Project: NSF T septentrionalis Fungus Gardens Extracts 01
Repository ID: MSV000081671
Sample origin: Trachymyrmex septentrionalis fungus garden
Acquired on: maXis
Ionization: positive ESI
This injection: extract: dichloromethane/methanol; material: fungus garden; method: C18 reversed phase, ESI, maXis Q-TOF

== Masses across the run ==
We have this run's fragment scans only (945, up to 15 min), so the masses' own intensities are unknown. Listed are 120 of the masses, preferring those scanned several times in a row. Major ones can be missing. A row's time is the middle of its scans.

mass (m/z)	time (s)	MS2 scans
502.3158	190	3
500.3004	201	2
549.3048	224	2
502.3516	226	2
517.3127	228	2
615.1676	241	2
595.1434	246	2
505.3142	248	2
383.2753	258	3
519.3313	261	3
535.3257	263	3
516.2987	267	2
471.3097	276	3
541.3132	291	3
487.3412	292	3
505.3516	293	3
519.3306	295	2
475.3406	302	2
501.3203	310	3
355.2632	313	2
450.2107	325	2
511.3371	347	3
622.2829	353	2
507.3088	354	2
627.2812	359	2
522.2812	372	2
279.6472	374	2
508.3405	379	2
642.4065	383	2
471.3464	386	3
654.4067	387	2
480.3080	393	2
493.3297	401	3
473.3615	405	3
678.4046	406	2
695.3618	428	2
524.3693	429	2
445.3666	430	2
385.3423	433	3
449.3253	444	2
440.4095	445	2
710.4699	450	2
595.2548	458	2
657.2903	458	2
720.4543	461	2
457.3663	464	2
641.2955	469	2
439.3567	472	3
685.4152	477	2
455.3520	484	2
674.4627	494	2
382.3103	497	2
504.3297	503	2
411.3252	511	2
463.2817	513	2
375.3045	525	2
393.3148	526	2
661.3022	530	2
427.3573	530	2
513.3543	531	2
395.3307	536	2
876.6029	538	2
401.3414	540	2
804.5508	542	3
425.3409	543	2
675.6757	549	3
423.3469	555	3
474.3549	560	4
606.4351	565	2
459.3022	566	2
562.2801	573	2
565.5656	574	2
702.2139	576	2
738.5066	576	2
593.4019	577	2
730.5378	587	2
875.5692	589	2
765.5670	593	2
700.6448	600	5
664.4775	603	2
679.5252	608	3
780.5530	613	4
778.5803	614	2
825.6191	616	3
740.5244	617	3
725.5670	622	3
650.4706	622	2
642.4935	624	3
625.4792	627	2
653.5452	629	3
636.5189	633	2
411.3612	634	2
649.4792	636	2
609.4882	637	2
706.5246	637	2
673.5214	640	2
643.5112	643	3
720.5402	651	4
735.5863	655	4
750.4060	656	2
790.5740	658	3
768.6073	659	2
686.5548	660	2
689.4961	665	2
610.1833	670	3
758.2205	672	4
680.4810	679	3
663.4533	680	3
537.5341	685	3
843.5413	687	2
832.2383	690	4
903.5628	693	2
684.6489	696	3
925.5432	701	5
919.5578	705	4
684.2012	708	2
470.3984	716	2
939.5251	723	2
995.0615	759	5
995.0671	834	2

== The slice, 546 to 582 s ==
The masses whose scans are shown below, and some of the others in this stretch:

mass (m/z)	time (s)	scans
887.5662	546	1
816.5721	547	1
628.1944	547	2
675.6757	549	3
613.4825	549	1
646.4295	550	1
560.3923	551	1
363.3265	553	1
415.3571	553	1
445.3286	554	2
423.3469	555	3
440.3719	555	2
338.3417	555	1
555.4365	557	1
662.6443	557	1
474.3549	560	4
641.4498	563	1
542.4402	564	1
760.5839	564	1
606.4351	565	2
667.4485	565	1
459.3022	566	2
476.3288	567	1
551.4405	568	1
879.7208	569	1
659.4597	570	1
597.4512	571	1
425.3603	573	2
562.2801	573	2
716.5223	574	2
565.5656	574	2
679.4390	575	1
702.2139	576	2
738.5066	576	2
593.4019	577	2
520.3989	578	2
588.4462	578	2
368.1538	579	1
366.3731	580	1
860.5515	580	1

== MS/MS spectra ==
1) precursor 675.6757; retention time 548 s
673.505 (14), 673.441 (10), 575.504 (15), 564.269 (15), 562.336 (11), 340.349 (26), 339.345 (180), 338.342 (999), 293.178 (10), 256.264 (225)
Ion formula C44H87N2O2+; adduct and structure open.
Peak formulas, by exact mass: m/z 256.264 C16H34NO+ | m/z 338.342 C22H44NO+

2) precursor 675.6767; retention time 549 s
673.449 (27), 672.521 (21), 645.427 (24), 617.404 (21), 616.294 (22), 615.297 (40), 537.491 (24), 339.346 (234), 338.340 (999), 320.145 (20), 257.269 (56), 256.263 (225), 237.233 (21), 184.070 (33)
The ion at 338.340 would be the monomer if this is a proton-bound dimer. Tentative formulas, best first: C44H87N2O2+ 0.35.

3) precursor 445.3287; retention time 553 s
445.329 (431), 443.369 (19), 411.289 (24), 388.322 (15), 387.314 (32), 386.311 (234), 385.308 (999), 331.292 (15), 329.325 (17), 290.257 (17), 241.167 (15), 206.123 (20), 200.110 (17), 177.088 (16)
Tentative composition C26H46NaO4+.
Peak formulas, by exact mass: m/z 385.308 C24H42NaO2+ (loss of C2H4O2) | m/z 445.329 C26H46NaO4+ (precursor)

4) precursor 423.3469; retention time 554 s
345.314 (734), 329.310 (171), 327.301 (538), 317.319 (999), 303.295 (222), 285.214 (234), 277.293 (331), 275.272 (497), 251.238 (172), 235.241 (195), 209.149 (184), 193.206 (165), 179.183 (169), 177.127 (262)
Tentative composition C26H47O4+. Some main peaks are unassigned, so the spectrum may be mixed.

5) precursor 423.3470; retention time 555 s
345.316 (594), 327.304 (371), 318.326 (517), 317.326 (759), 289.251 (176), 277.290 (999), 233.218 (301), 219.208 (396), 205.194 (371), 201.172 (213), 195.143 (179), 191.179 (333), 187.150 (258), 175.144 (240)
Tentative composition C26H47O4+. A better scan would help confirm this.

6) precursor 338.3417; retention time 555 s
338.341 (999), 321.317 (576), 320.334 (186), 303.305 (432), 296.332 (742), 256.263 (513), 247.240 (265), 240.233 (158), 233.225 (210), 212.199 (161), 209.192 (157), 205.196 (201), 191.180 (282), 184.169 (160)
Ion formula C22H44NO+; adduct and structure open. A better scan would help confirm this.

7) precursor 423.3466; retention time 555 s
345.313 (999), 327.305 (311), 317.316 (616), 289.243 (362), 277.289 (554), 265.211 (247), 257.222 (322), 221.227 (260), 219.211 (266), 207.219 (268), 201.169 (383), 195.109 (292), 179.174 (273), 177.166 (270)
Tentative composition C26H47O4+. Some main peaks are unassigned, so the spectrum may be mixed.

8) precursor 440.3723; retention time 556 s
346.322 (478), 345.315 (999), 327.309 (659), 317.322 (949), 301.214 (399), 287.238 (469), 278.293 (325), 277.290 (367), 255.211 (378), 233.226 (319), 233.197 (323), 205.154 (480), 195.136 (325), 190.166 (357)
Tentative composition C26H50NO4+.

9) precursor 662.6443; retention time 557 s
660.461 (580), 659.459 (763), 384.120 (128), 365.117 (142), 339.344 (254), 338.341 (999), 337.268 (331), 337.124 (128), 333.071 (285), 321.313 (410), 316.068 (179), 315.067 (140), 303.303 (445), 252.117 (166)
Tentatively the lipid Cer 43:2;O2 (C43H83NO3, [M+H]+). Some main peaks are unassigned, so the spectrum may be mixed.

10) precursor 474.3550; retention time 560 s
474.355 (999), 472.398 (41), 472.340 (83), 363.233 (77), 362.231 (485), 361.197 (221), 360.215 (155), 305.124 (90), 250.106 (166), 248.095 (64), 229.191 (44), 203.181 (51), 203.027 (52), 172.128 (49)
Tentative composition C29H48NO4+. A better scan would help confirm this.
Peak formulas, by exact mass: m/z 250.106 C13H16NO4+ | m/z 360.215 C21H30NO4+ | m/z 362.231 C21H32NO4+ | m/z 474.355 C29H48NO4+ (precursor)

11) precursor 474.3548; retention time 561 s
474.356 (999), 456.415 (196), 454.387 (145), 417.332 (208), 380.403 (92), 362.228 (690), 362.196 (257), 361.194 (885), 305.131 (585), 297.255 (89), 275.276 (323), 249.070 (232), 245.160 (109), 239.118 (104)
Tentative composition C29H48NO4+. A better scan would help confirm this. Some main peaks are unassigned, so the spectrum may be mixed.

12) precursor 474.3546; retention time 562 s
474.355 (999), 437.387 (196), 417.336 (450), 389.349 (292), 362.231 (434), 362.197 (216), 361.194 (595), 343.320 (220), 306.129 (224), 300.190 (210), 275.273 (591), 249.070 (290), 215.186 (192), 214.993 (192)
Tentative composition C29H48NO4+. A better scan would help confirm this.

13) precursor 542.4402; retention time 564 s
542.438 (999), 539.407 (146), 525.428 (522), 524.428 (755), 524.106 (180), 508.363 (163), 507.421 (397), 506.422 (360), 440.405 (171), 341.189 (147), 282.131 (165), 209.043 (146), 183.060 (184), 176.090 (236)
Tentative composition C31H60NO6+. A better scan would help confirm this.

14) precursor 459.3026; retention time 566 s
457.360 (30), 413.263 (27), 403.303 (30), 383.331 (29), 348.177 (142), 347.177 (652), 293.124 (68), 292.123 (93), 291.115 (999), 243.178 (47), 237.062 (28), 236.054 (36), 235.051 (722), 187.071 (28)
Ion C28H44O3P+, likely [M+H]+ of C28H43O3P; structure open. Likely class: Benzene and substituted derivatives.
Peak formulas, by exact mass: m/z 235.051 C12H12O3P+ | m/z 291.115 C16H20O3P+ | m/z 347.177 C20H28O3P+
Possible structures for C28H43O3P [M+H]+ (probability): bis(2,4-ditert-butylphenyl) hydrogen phosphite, CC(C)(C)c1ccc(OP(O)Oc2ccc(C(C)(C)C)cc2C(C)(C)C)c(C(C)(C)C)c1: 49% | bis(3,5-ditert-butylphenyl) hydrogen phosphite, CC(C)(C)c1cc(OP(O)Oc2cc(C(C)(C)C)cc(C(C)(C)C)c2)cc(C(C)(C)C)c1: 3% | bis(3,4-ditert-butylphenyl) hydrogen phosphite, CC(C)(C)c1ccc(OP(O)Oc2ccc(C(C)(C)C)c(C(C)(C)C)c2)cc1C(C)(C)C: 3% | not listed: 45%

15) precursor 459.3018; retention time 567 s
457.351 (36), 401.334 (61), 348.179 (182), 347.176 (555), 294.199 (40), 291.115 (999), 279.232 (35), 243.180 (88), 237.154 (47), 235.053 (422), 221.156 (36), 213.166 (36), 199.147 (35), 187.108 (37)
Tentative composition C28H44O3P+. A better scan would help confirm this.
Peak formulas, by exact mass: m/z 291.115 C16H20O3P+ | m/z 347.176 C20H28O3P+

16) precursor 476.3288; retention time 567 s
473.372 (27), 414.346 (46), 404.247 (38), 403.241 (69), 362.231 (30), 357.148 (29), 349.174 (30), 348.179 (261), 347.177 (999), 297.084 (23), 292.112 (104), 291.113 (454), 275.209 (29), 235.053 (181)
Comes out with scan 14, and the two masses fit one molecule, C28H43O3P, as [M+H]+ there and [M+NH4]+ here. Without that clue: Tentative composition C30H42N3O2+. A better scan would help confirm this.

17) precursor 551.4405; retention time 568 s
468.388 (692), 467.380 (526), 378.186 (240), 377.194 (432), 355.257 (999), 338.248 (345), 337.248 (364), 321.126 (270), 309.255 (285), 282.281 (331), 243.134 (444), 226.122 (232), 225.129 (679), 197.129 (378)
Tentative composition C32H59N2O5+. A better scan would help confirm this.

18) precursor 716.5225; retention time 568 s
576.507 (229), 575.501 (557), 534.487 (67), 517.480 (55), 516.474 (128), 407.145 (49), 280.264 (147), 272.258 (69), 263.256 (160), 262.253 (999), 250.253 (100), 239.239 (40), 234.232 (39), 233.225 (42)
PE 34:2, C39H74NO8P, [M+H]+; phosphatidylethanolamine by its class-specific fragments.
Peak formulas, by exact mass: m/z 250.253 C17H32N+ | m/z 262.253 C18H32N+ | m/z 272.258 C16H34NO2+ | m/z 280.264 C18H34NO+ | m/z 534.487 C34H64NO3+ | m/z 575.501 C37H67O4+

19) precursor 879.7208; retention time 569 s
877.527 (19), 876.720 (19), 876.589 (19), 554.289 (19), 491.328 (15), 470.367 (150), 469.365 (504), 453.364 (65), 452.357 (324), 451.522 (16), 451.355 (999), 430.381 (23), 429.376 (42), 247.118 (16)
Tentative composition C58H96NaO4+. Likely class: Steroids and steroid derivatives.
Peak formulas, by exact mass: m/z 469.365 C29H50NaO3+

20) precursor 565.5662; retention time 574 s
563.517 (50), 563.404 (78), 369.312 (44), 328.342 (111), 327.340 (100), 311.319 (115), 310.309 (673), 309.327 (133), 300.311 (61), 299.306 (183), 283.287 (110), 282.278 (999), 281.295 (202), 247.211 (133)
Likely N-[2-(hexadecanoylamino)ethyl]octadecanamide, CCCCCCCCCCCCCCCCCC(=O)NCCNC(=O)CCCCCCCCCCCCCCC or a close isomer (C36H72N2O2, [M+H]+).
Peak formulas, by exact mass: m/z 281.295 C18H37N2+ | m/z 282.278 C18H36NO+ | m/z 299.306 C18H39N2O+ | m/z 309.327 C20H41N2+ | m/z 310.309 C20H40NO+

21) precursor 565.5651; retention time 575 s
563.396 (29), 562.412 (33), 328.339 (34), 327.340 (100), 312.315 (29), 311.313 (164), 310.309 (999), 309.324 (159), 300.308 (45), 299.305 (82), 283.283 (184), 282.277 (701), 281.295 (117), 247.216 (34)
Ion formula C36H73N2O2+; adduct and structure open. A better scan would help confirm this.

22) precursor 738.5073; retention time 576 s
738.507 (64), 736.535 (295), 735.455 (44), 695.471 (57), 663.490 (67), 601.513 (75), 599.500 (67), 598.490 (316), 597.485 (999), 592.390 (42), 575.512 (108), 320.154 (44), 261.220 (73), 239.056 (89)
Comes out with scan 18, and together they fit one molecule, C39H74NO8P, as [M+H]+ there and [M+Na]+ here. Tentatively the lipid PE 34:2 (C39H74NO8P, [M+Na]+). This ion alone may not settle the call.
Peak formulas, by exact mass: m/z 599.500 C37H68NaO4+ | m/z 738.507 C39H74NNaO8P+ (precursor)

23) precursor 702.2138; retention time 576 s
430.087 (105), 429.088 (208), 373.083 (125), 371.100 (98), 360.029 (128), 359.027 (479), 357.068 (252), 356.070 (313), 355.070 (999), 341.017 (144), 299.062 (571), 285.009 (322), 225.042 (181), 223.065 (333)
Likely siloxane background ion.

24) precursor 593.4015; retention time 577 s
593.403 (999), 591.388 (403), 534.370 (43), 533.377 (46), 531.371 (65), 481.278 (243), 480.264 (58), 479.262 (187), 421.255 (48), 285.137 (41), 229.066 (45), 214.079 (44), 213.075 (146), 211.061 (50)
Ion C32H58NaO8+, likely [M+Na]+ of C32H58O8; structure open.

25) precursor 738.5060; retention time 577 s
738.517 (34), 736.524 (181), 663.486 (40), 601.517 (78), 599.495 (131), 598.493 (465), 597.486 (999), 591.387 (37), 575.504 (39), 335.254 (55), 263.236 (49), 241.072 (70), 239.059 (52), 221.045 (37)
Appears at about the same time as scan 18, and the two masses fit one molecule, C39H74NO8P, as [M+H]+ there and [M+Na]+ here. Tentatively the lipid PE 34:2 (C39H74NO8P, [M+Na]+). This ion alone may not settle the call.
Peak formulas, by exact mass: m/z 263.236 C18H31O+ | m/z 335.254 C19H36NaO3+ | m/z 601.517 C37H70NaO4+

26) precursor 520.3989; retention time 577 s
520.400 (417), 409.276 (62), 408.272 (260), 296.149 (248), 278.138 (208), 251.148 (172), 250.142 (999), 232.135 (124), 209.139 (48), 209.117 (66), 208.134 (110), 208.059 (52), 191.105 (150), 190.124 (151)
Tentative composition C31H54NO5+. A better scan would help confirm this.

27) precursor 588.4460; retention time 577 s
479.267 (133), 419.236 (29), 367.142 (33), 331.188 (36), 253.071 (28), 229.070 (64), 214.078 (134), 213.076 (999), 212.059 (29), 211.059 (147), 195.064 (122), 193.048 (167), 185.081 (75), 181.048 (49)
Elutes with scan 24, and the two masses fit one molecule, C32H58O8, as [M+Na]+ there and [M+NH4]+ here. That would make the ion C32H62NO8+.
Peak formulas, by exact mass: m/z 185.081 C9H13O4+ | m/z 211.059 C10H11O5+ | m/z 213.076 C10H13O5+ | m/z 229.070 C10H13O6+

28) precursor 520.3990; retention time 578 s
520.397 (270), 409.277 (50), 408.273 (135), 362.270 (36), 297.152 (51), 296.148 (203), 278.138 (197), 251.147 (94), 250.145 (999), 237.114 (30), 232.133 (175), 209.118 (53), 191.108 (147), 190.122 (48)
Tentative composition C31H54NO5+. A better scan would help confirm this.

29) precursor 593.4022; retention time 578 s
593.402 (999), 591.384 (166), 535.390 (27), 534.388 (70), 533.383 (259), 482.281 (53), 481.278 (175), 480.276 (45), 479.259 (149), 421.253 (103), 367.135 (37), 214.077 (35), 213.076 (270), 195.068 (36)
Tentatively tris(2-ethylhexyl) 2-acetyloxypropane-1,2,3-tricarboxylate, CCCCC(CC)COC(=O)CC(CC(=O)OCC(CC)CCCC)(OC(C)=O)C(=O)OCC(CC)CCCC (C32H58O8, [M+Na]+). Likely class: Carboxylic acids and derivatives.
Peak formulas, by exact mass: m/z 213.076 C10H13O5+ | m/z 367.135 C16H24NaO8+ | m/z 479.259 C24H40NaO8+ | m/z 481.278 C24H42NaO8+ | m/z 593.402 C32H58NaO8+ (precursor)
Possible structures for C32H58O8 [M+Na]+ (probability): tris(2-ethylhexyl) 2-acetyloxypropane-1,2,3-tricarboxylate, CCCCC(CC)COC(=O)CC(CC(=O)OCC(CC)CCCC)(OC(C)=O)C(=O)OCC(CC)CCCC: 55% | CC(=O)OC(CC(=O)OCCCCCC(C)C)(CC(=O)OCCCCCC(C)C)C(=O)OCCCCCC(C)C: 6% | not listed: 39%

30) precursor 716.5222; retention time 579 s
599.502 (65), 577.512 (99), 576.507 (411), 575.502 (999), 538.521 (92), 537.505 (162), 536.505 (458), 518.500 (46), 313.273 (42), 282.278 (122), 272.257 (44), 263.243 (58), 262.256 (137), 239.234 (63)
phosphatidylethanolamine; PE 34:2; C39H74NO8P; [M+H]+.
Peak formulas, by exact mass: m/z 282.278 C18H36NO+ | m/z 313.273 C19H37O3+ | m/z 536.505 C34H66NO3+ | m/z 538.521 C34H68NO3+ | m/z 575.502 C37H67O4+

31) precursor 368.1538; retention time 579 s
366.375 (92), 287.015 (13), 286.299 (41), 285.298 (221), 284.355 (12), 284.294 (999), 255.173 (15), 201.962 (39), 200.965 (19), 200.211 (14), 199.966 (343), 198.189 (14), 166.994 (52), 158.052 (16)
Tentative composition C19H30NS3+. Some main peaks are unassigned, so the spectrum may be mixed.

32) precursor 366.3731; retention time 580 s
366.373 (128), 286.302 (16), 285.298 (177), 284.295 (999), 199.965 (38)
[M+H]+ of C24H47NO; a weak lead is N-cyclohexyloctadecanamide, CCCCCCCCCCCCCCCCCC(=O)NC1CCCCC1 or something close to it.
Peak formulas, by exact mass: m/z 284.295 C18H38NO+ (loss of C6H10) | m/z 366.373 C24H48NO+ (precursor)

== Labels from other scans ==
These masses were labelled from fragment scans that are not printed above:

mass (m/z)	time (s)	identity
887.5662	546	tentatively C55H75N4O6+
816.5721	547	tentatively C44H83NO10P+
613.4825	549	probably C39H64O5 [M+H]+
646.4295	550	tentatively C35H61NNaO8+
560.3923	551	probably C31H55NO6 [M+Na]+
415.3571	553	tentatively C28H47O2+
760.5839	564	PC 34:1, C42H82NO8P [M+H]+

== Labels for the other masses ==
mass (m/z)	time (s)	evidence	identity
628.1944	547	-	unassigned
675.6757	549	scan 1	C44H87N2O2+
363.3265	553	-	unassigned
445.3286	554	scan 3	tentatively C26H46NaO4+
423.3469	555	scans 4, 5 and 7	tentatively C26H47O4+ (the spectrum may be mixed)
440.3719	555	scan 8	tentatively C26H50NO4+
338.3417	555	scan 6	probably C22H44NO+
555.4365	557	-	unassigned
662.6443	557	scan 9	tentatively Cer 43:2;O2, C43H83NO3 [M+H]+ (the spectrum may be mixed)
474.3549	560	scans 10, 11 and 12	tentatively C29H48NO4+
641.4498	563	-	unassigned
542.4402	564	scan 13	tentatively C31H60NO6+
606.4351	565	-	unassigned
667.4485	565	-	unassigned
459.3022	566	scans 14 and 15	probably C28H43O3P [M+H]+
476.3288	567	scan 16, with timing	tentatively C30H42N3O2+, though it may just be [M+NH4]+ of the molecule that gives 459.3022 (C28H43O3P)
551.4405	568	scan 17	tentatively C32H59N2O5+
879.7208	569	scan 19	tentatively C58H96NaO4+
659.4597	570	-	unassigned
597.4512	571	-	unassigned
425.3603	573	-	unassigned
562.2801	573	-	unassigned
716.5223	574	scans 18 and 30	PE 34:2, C39H74NO8P [M+H]+
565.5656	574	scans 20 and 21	likely N-[2-(hexadecanoylamino)ethyl]octadecanamide or an isomer, C36H72N2O2 [M+H]+, usually a lab contaminant
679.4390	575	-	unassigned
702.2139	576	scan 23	probably a siloxane background ion
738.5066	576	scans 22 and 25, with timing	probably [M+Na]+ of the molecule that gives 716.5223 (PE 34:2)
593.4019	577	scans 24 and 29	tentatively tris(2-ethylhexyl) 2-acetyloxypropane-1,2,3-tricarboxylate, C32H58O8 [M+Na]+, usually a lab contaminant
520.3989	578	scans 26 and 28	tentatively C31H54NO5+
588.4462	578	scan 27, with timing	probably [M+NH4]+ of the molecule that gives 593.4019 (C32H58O8), usually a lab contaminant
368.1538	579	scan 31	tentatively C19H30NS3+ (the spectrum may be mixed)
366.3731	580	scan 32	tentatively N-cyclohexyloctadecanamide or an isomer, C24H47NO [M+H]+, usually a lab contaminant
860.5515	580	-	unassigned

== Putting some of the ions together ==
- At 574 s, 2 masses probably come from one molecule, PE 34:2 (C39H74NO8P): 716.5223 [M+H]+ and 738.5066 [M+Na]+.
- At 577 s, 2 masses probably come from one molecule, tentatively tris(2-ethylhexyl) 2-acetyloxypropane-1,2,3-tricarboxylate (C32H58O8), usually a lab contaminant: 593.4019 [M+Na]+ and 588.4462 [M+NH4]+.